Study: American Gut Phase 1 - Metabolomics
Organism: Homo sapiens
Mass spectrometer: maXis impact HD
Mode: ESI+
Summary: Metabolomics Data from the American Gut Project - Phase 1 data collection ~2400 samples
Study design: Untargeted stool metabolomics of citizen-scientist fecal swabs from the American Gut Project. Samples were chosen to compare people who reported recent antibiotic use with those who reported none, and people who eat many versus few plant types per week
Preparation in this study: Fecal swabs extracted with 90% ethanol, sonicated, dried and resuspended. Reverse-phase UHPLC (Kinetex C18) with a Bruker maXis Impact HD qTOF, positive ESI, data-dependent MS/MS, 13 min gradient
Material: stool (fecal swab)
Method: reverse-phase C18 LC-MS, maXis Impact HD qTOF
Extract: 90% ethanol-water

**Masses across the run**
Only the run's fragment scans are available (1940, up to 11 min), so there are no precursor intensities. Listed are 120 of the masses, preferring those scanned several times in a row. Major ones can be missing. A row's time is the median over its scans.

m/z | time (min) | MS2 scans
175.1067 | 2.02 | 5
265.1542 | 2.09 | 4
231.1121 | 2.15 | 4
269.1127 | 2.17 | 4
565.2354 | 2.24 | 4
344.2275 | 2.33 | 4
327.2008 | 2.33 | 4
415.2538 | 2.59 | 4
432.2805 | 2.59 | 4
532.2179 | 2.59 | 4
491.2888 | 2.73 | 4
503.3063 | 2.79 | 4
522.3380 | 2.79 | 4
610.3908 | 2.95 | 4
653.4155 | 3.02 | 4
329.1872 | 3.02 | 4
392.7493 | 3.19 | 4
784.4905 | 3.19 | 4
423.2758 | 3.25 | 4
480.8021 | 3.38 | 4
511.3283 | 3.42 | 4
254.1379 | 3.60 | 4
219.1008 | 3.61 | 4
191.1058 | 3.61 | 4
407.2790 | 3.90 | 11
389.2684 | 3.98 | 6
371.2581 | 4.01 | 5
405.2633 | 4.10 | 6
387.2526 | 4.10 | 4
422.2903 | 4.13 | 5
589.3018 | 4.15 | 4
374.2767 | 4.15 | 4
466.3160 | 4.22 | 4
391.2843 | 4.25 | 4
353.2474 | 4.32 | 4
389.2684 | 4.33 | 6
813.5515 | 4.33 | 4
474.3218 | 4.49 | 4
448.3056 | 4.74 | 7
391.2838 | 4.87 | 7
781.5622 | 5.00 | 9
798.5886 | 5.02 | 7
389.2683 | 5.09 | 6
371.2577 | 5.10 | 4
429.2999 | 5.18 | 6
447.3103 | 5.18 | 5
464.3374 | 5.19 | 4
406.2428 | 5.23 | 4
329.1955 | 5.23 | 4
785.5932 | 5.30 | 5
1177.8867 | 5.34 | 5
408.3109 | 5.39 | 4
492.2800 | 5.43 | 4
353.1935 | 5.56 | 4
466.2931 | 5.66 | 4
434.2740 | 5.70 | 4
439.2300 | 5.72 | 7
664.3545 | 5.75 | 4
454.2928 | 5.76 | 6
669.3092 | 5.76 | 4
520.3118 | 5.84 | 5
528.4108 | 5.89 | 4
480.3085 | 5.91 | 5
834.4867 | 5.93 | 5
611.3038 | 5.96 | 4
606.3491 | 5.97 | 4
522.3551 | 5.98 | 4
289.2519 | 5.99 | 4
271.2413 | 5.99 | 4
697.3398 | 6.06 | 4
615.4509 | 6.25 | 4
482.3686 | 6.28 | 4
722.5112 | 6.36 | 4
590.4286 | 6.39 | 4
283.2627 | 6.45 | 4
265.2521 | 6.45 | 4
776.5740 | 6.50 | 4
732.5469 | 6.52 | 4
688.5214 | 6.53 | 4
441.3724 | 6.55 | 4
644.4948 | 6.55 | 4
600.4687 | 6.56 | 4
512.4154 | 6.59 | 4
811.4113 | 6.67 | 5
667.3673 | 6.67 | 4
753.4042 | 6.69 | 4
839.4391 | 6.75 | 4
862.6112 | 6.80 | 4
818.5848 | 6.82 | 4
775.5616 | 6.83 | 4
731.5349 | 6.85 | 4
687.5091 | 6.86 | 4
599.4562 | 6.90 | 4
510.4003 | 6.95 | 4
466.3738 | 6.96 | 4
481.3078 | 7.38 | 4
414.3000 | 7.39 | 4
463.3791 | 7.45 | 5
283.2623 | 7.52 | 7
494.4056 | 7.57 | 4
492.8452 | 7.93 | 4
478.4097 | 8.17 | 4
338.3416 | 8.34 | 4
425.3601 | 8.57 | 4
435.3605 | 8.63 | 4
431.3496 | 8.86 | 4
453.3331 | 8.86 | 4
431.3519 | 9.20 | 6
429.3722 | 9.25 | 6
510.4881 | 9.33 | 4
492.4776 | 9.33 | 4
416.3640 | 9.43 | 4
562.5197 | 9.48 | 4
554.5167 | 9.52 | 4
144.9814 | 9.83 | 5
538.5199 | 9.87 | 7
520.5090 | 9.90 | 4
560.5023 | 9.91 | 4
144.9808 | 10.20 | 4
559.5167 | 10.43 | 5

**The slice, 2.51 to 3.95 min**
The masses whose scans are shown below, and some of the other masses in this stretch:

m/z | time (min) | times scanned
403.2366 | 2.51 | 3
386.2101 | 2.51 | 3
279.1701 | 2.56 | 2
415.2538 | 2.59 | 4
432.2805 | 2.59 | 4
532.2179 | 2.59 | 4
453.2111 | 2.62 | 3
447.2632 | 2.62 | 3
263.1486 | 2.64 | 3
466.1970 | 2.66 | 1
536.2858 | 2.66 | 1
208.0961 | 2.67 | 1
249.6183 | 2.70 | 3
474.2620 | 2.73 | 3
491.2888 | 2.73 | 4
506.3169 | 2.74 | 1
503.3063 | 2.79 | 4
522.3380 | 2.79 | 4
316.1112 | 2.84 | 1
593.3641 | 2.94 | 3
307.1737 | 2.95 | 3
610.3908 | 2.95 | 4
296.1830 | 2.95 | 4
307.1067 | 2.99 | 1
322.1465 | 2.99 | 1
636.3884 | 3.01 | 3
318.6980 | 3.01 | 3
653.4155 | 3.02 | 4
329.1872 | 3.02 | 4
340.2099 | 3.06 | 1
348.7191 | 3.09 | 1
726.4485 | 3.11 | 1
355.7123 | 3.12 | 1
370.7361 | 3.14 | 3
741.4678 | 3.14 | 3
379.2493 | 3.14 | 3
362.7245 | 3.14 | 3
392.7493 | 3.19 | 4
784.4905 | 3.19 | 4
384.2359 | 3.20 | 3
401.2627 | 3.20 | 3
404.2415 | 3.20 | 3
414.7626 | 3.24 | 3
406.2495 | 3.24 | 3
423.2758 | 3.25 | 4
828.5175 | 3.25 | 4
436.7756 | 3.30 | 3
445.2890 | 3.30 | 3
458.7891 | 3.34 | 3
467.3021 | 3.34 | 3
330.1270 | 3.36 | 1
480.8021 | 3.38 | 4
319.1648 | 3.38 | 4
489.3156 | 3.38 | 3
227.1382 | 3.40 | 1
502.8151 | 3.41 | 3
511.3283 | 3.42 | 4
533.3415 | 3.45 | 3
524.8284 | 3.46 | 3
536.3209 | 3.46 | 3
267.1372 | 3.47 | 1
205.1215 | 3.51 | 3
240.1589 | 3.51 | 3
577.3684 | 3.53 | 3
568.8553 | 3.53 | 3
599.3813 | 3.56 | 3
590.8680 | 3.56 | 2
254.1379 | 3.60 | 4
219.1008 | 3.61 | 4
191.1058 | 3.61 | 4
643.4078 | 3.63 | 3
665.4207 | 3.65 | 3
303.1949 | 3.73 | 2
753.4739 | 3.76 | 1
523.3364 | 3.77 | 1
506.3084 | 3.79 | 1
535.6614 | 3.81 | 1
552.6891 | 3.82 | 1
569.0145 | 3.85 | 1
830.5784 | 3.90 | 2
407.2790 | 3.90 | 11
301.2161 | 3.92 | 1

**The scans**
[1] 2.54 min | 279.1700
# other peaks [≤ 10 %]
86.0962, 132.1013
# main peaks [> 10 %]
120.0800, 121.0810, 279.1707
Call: Likely formula C15H22N2O3 ([M+H]+, ion C15H23N2O3+). Confidence 0.92. Class: Carboxylic acids and derivatives. A better scan would help confirm this.
Structure candidates for C15H22N2O3 [M+H]+, most likely first:
- Phenylalanylisoleucine, CCC(C)C(NC(=O)C(N)Cc1ccccc1)C(=O)O: 0.16
- H-Phe-Leu-OH, CC(C)CC(NC(=O)C(N)Cc1ccccc1)C(=O)O: 0.03
- none of these: 0.81
Fragment ions:
- m/z 86.0962 C5H12N+
- m/z 120.0800 C8H10N+
- m/z 132.1013 C6H14NO2+
- m/z 279.1707 precursor

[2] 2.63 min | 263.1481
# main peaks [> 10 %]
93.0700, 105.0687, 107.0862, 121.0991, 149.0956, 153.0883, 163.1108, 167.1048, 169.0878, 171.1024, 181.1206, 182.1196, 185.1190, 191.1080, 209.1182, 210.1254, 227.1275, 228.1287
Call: Ion formula C12H23O6+; adduct and structure open. A better scan would help confirm this.

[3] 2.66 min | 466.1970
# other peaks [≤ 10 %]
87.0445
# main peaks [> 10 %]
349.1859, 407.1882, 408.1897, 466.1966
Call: Best ion formula, uncertain: C18H34NaO12+. What was isolated is the M+1 isotope of that ion. Confidence 0.54.

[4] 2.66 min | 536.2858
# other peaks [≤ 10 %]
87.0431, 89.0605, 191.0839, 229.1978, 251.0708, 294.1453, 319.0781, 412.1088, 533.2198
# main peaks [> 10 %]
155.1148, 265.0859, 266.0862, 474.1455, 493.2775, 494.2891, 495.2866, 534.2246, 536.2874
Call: Mass differences fit HNCO to 493.2775. Low-mass fragments fit 87.0431 C4H7O2+.

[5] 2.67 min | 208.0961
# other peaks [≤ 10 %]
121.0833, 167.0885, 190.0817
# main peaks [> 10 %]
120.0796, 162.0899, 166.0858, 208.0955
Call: [M+H]+ of N-acetylphenylalanine (C11H13NO3); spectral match. CC(O)=NC(Cc1ccccc1)C(=O)O. Belongs to Carboxylic acids and derivatives.
Fragment ions:
- m/z 120.0796 C8H10N+ phenylalanine immonium
- m/z 162.0899 C10H12NO+ (CH2O2 lost)
- m/z 166.0858 C9H12NO2+ (C2H2O lost)
- m/z 208.0955 precursor

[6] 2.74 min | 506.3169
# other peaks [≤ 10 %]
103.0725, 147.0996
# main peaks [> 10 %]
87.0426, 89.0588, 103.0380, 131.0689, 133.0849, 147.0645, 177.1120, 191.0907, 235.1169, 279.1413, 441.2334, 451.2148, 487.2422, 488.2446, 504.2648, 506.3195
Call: Likely formula C21H44O12 ([M+NH4]+, ion C21H48NO12+). Confidence 0.95.
Fragment ions:
- m/z 89.0588 C4H9O2+
- m/z 103.0380 C4H7O3+
- m/z 131.0689 C6H11O3+
- m/z 133.0849 C6H13O3+
- m/z 147.0645 C6H11O4+
- m/z 177.1120 C8H17O4+
- m/z 191.0907 C8H15O5+
- m/z 235.1169 C10H19O6+
- m/z 506.3195 precursor

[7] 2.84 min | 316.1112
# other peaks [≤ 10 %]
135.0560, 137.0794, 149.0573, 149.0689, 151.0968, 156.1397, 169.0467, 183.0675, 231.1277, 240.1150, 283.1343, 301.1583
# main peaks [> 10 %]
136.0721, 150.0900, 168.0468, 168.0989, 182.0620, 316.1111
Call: Best ion formula, uncertain: C16H18N3O2S+.

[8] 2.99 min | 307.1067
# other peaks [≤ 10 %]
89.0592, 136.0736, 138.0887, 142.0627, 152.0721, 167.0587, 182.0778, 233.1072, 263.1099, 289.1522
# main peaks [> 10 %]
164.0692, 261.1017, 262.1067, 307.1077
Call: Likely formula C18H14N2O3 ([M+H]+, ion C18H15N2O3+). Confidence 0.74.
Structure candidates for C18H14N2O3 [M+H]+, most likely first:
- O=c1c2c(cc3n1Cc1cc4ccccc4nc1-3)CC(O)OC2: 0.06
- CC(C(=O)O)c1c2ccccc2n2c1[nH]c(=O)c1ccccc12 (in silico): 0.04
- none of these: 0.90
Fragment ions:
- m/z 164.0692 C9H10NO2+
- m/z 167.0587 C11H7N2+
- m/z 233.1072 C16H13N2+ (C2H2O3 lost)
- m/z 261.1017 C17H13N2O+ (CH2O2 lost)
- m/z 307.1077 precursor

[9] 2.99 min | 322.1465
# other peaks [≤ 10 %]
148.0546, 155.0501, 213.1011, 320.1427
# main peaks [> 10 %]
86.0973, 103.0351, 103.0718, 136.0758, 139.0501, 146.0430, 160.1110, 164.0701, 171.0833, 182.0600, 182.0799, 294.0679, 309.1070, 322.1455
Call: Low-mass fragments fit 160.1110 C11H14N+, 136.0758 C8H10NO+.

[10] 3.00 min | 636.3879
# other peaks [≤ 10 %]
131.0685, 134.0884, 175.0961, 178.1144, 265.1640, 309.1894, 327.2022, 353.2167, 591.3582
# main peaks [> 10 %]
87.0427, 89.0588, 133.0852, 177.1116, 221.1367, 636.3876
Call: Low-mass fragments fit 133.0852 C6H13O3+, 89.0588 C4H9O2+.

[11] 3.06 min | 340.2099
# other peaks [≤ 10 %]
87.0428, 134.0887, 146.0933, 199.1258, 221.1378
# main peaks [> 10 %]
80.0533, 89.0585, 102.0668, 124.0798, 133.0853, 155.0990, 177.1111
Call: Low-mass fragments fit 133.0853 C6H13O3+, 89.0585 C4H9O2+, 87.0428 C4H7O2+. Tentative formulas, best first: C18H30NO5+, score 0.29.

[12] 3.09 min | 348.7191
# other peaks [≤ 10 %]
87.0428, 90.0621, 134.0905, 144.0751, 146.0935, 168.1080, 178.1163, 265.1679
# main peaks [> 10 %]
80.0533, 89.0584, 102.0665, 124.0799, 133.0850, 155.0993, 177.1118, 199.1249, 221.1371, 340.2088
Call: Low-mass fragments fit 89.0584 C4H9O2+, 87.0428 C4H7O2+.

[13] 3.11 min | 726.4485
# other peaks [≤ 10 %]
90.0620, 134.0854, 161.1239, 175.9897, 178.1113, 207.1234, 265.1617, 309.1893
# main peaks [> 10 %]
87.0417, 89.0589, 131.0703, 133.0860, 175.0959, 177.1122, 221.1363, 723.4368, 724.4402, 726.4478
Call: Best ion formula, uncertain: C31H68NO17+. A better scan would help confirm this. Confidence 0.72.
Fragment ions:
- m/z 89.0589 C4H9O2+
- m/z 131.0703 C6H11O3+
- m/z 133.0860 C6H13O3+
- m/z 175.0959 C8H15O4+
- m/z 177.1122 C8H17O4+
- m/z 221.1363 C10H21O5+
- m/z 309.1893 C14H29O7+
- m/z 726.4478 precursor

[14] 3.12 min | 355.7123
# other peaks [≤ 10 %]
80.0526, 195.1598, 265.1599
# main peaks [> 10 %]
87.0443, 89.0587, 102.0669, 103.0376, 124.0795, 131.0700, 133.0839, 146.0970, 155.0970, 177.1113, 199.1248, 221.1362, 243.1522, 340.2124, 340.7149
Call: Low-mass fragments fit 131.0700 C6H11O3+, 103.0376 C4H7O3+, 89.0587 C4H9O2+, 87.0443 C4H7O2+.

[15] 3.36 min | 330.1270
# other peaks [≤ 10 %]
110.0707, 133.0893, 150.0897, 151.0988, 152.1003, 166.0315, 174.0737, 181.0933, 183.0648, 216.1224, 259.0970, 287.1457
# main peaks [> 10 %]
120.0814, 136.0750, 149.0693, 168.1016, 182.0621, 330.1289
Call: Low-mass fragments fit 136.0750 C8H10NO+, 110.0707 C5H8N3+. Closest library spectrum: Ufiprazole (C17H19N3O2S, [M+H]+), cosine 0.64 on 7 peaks; too weak to name it.

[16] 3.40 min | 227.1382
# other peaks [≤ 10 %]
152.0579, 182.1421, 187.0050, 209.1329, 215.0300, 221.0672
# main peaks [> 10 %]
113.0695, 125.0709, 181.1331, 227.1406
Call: Likely formula C11H18N2O3 ([M+H]+, ion C11H19N2O3+). Confidence 0.89.
Fragment ions:
- m/z 113.0695 C5H9N2O+
- m/z 125.0709 C6H9N2O+
- m/z 181.1331 C10H17N2O+ (CH2O2 lost)

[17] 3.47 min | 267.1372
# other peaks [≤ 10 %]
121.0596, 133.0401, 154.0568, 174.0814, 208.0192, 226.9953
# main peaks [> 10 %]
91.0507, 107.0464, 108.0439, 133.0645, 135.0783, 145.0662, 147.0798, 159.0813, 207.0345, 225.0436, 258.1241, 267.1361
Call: Ion formula C18H19O2+; adduct and structure open.

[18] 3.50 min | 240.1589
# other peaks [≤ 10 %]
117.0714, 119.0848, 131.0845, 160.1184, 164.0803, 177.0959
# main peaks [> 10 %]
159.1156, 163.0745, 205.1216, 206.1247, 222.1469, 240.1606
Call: Likely 2-Hydroxyibuprofen, CC(C(=O)O)c1ccc(CC(C)(C)O)cc1 (C13H18O3, [M+NH4]+). Confidence 0.80. Class: Phenylpropanoic acids.
Structure candidates for C13H18O3 [M+NH4]+, most likely first:
- 2-Hydroxyibuprofen, CC(C(=O)O)c1ccc(CC(C)(C)O)cc1: 0.80
- none of these: 0.20
Fragment ions:
- m/z 119.0848 C9H11+
- m/z 131.0845 C10H11+
- m/z 159.1156 C12H15+
- m/z 163.0745 C10H11O2+
- m/z 205.1216 C13H17O2+ (H2O + NH3 lost)
- m/z 222.1469 C13H20NO2+ (H2O lost)
- m/z 240.1606 precursor

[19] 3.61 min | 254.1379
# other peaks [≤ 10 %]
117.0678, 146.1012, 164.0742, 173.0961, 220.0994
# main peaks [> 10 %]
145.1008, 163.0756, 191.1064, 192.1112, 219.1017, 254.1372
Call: Best ion formula, uncertain: C13H20NO4+. A better scan would help confirm this.

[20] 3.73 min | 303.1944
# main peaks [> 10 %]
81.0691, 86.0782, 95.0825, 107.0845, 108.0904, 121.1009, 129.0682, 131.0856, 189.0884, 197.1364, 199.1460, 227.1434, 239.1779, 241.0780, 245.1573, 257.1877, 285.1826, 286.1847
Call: Mass differences fit H2O to 285.1826, CH2O2 to 257.1877, CH2O2 + H2O to 239.1779. Low-mass fragments fit 131.0856 C10H11+, 121.1009 C9H13+, 107.0845 C8H11+, 81.0691 C6H9+.

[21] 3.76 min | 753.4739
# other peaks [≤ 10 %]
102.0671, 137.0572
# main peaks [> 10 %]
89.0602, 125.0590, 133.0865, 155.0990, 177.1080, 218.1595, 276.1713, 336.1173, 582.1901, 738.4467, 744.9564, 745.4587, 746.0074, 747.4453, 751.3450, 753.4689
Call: Best ion formula, uncertain: C36H74KO13+. A better scan would help confirm this.

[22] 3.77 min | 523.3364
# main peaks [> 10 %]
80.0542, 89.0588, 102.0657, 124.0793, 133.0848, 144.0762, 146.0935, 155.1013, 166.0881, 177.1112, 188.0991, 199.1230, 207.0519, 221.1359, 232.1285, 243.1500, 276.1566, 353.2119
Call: Low-mass fragments fit 102.0657 C3H8N3O+, 89.0588 C4H9O2+.

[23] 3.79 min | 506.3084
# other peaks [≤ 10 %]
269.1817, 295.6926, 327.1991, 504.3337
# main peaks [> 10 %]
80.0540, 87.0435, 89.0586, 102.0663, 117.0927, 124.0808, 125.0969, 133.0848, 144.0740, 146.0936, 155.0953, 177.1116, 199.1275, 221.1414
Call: Low-mass fragments fit 89.0586 C4H9O2+, 87.0435 C4H7O2+.

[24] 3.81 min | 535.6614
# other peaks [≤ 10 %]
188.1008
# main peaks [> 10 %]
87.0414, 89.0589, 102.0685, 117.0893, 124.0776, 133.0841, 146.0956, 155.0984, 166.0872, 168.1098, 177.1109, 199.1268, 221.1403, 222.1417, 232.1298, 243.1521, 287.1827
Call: Low-mass fragments fit 146.0956 C10H12N+, 89.0589 C4H9O2+.

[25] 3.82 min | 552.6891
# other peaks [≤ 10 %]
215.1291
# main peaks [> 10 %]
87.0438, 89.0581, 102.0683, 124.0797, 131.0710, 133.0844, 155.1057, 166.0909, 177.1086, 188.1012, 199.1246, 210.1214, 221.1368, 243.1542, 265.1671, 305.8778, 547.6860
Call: Low-mass fragments fit 87.0438 C4H7O2+.

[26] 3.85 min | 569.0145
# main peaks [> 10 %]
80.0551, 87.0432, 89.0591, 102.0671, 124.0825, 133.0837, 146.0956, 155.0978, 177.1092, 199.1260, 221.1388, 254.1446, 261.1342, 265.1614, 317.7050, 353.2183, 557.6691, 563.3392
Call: Low-mass fragments fit 146.0956 C10H12N+, 89.0591 C4H9O2+, 87.0432 C4H7O2+.

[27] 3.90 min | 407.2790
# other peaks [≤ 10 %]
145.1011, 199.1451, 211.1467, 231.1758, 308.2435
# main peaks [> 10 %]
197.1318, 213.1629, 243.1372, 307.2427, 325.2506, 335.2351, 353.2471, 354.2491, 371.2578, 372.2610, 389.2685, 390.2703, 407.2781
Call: [M+H]+ of C24H38O5. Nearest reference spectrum 3-alpha-7-beta-12-keto, CC(CCC(=O)O)C1CCC2C3C(O)CC4CC(O)CCC4(C)C3CC(=O)C12C; the fit is partial, so an isomer is as likely. Belongs to Lipids and lipid-like molecules > Steroids and steroid derivatives.
Fragment ions:
- m/z 145.1011 C11H13+
- m/z 197.1318 C15H17+
- m/z 211.1467 C16H19+
- m/z 213.1629 C16H21+
- m/z 325.2506 C23H33O+
- m/z 335.2351 C24H31O+
- m/z 353.2471 C24H33O2+ (3 H2O lost)
- m/z 371.2578 C24H35O3+ (2 H2O lost)
- m/z 389.2685 C24H37O4+ (H2O lost)
- m/z 407.2781 precursor

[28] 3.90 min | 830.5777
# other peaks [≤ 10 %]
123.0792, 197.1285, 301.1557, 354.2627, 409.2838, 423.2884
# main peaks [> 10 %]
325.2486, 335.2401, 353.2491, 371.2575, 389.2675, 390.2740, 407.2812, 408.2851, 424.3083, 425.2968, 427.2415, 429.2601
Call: Appears at about the same time as scan 27, and together they fit one molecule, C24H38O5, as [M+H]+ there and [2M+NH4]+ here. Tentatively 3-alpha-7-beta-12-keto, CC(CCC(=O)O)C1CCC2C3C(O)CC4CC(O)CCC4(C)C3CC(=O)C12C or a related isomer (C24H38O5, [2M+NH4]+). This ion alone may not settle the call. Confidence 0.60.
Fragment ions:
- m/z 123.0792 C8H11O+
- m/z 301.1557 C22H21O+
- m/z 335.2401 C17H35O6+
- m/z 354.2627 C20H36NO4+
- m/z 371.2575 C24H35O3+
- m/z 389.2675 C24H37O4+
- m/z 390.2740 C24H38O4+•
- m/z 407.2812 C27H37NO2+•
- m/z 423.2884 C28H39O3+
- m/z 424.3083 C32H40+•
- m/z 427.2415 C33H31+
- m/z 429.2601 C26H37O5+

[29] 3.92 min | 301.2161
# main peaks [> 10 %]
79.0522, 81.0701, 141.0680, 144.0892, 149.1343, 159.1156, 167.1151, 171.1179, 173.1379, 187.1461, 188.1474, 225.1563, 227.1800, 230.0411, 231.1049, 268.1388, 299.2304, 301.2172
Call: Low-mass fragments fit 159.1156 C12H15+, 81.0701 C6H9+.

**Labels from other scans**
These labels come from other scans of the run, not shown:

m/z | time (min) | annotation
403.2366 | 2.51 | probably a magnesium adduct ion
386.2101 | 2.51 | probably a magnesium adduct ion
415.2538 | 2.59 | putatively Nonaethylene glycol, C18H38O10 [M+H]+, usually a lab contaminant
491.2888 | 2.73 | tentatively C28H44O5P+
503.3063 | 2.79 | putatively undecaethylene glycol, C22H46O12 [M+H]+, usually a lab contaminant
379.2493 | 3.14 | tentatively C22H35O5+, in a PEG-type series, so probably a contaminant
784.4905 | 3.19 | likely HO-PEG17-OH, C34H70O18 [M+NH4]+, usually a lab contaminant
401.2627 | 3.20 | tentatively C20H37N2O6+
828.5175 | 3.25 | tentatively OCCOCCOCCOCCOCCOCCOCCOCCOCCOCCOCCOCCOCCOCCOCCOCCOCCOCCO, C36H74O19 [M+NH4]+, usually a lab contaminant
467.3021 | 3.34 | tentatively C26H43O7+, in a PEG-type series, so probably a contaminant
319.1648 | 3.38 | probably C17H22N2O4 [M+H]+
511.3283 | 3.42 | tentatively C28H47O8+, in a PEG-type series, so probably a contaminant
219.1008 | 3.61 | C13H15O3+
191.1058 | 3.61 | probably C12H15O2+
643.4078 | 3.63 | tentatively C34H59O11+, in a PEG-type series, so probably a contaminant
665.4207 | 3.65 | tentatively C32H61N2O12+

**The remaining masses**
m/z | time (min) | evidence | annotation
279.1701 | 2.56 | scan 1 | probably C15H22N2O3 [M+H]+
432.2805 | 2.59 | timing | probably [M+NH4]+ of the molecule that gives 415.2538 (putatively Nonaethylene glycol), usually a lab contaminant
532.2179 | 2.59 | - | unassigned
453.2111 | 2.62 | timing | probably [M+K]+ of the molecule that gives 415.2538 (putatively Nonaethylene glycol), usually a lab contaminant
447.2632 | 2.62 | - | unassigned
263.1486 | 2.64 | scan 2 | probably C12H23O6+
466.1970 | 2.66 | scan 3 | perhaps an isotope peak of C18H34NaO12+
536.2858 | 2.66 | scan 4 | unassigned
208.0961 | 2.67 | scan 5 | putatively N-acetylphenylalanine, C11H13NO3 [M+H]+
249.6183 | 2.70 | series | likely an ethoxylated polymer, in a series with steps of C2H4O
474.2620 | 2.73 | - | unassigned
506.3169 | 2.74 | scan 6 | probably C21H44O12 [M+NH4]+, in a PEG-type series, so probably a contaminant
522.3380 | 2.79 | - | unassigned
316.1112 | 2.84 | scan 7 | tentatively C16H18N3O2S+
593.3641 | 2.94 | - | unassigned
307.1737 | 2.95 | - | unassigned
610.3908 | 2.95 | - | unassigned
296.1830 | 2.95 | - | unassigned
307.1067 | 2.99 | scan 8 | probably C18H14N2O3 [M+H]+
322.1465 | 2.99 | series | likely an ethoxylated polymer, in a series with steps of C2H4O
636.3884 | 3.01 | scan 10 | unassigned
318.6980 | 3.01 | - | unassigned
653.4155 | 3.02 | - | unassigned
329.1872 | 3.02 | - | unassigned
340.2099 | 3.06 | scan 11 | unassigned
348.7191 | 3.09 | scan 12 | unassigned
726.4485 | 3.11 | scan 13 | tentatively C31H68NO17+, in a PEG-type series, so probably a contaminant
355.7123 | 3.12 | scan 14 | unassigned
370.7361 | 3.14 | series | likely an ethoxylated polymer, in a series with steps of C2H4O
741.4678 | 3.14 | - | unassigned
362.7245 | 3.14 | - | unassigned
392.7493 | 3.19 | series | likely an ethoxylated polymer, in a series with steps of C2H4O
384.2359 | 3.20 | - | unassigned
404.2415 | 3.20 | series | likely an ethoxylated polymer, in a series with steps of C2H4O
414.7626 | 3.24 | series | likely an ethoxylated polymer, in a series with steps of C2H4O
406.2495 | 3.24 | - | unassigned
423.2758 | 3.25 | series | likely an ethoxylated polymer, in a series with steps of C2H4O
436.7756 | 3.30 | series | likely an ethoxylated polymer, in a series with steps of C2H4O
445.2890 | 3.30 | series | likely an ethoxylated polymer, in a series with steps of C2H4O
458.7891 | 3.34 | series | likely an ethoxylated polymer, in a series with steps of C2H4O
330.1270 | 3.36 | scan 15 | unassigned
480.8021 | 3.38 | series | likely an ethoxylated polymer, in a series with steps of C2H4O
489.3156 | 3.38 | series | likely an ethoxylated polymer, in a series with steps of C2H4O
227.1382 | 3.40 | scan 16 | probably C11H18N2O3 [M+H]+
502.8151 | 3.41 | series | likely an ethoxylated polymer, in a series with steps of C2H4O
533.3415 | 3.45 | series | likely an ethoxylated polymer, in a series with steps of C2H4O
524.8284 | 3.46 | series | likely an ethoxylated polymer, in a series with steps of C2H4O
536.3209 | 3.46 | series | likely an ethoxylated polymer, in a series with steps of C2H4O
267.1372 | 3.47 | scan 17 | probably C18H19O2+
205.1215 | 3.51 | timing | probably [M+H-H2O]+ of the molecule that gives 240.1589 (likely 2-Hydroxyibuprofen)
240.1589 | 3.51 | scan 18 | likely 2-Hydroxyibuprofen, C13H18O3 [M+NH4]+
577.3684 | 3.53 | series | likely an ethoxylated polymer, in a series with steps of C2H4O
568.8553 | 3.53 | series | likely an ethoxylated polymer, in a series with steps of C2H4O
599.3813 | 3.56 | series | likely an ethoxylated polymer, in a series with steps of C2H4O
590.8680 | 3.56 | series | likely an ethoxylated polymer, in a series with steps of C2H4O
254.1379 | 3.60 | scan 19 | tentatively C13H20NO4+
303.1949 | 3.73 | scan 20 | unassigned
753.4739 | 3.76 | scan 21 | tentatively C36H74KO13+, in a PEG-type series, so probably a contaminant
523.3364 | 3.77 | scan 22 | unassigned
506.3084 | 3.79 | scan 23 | unassigned
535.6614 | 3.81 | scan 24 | unassigned
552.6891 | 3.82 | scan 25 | unassigned
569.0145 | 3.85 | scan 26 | unassigned
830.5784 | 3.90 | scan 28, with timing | probably [2M+NH4]+ of the molecule that gives 407.2790 (tentatively 3-alpha-7-beta-12-keto or an isomer)
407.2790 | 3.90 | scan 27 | tentatively 3-alpha-7-beta-12-keto or an isomer, C24H38O5 [M+H]+
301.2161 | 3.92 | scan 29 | unassigned

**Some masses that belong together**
- At 2.59 min, 3 masses probably come from one molecule, putatively Nonaethylene glycol (C18H38O10), usually a lab contaminant: 415.2538 [M+H]+, 432.2805 [M+NH4]+ and 453.2111 [M+K]+.
- At 3.51 min, 2 masses probably come from one molecule, likely 2-Hydroxyibuprofen (C13H18O3): 240.1589 [M+NH4]+ and 205.1215 [M+H-H2O]+.
- At 3.90 min, 2 masses probably come from one molecule, tentatively 3-alpha-7-beta-12-keto or an isomer (C24H38O5): 407.2790 [M+H]+ and 830.5784 [2M+NH4]+.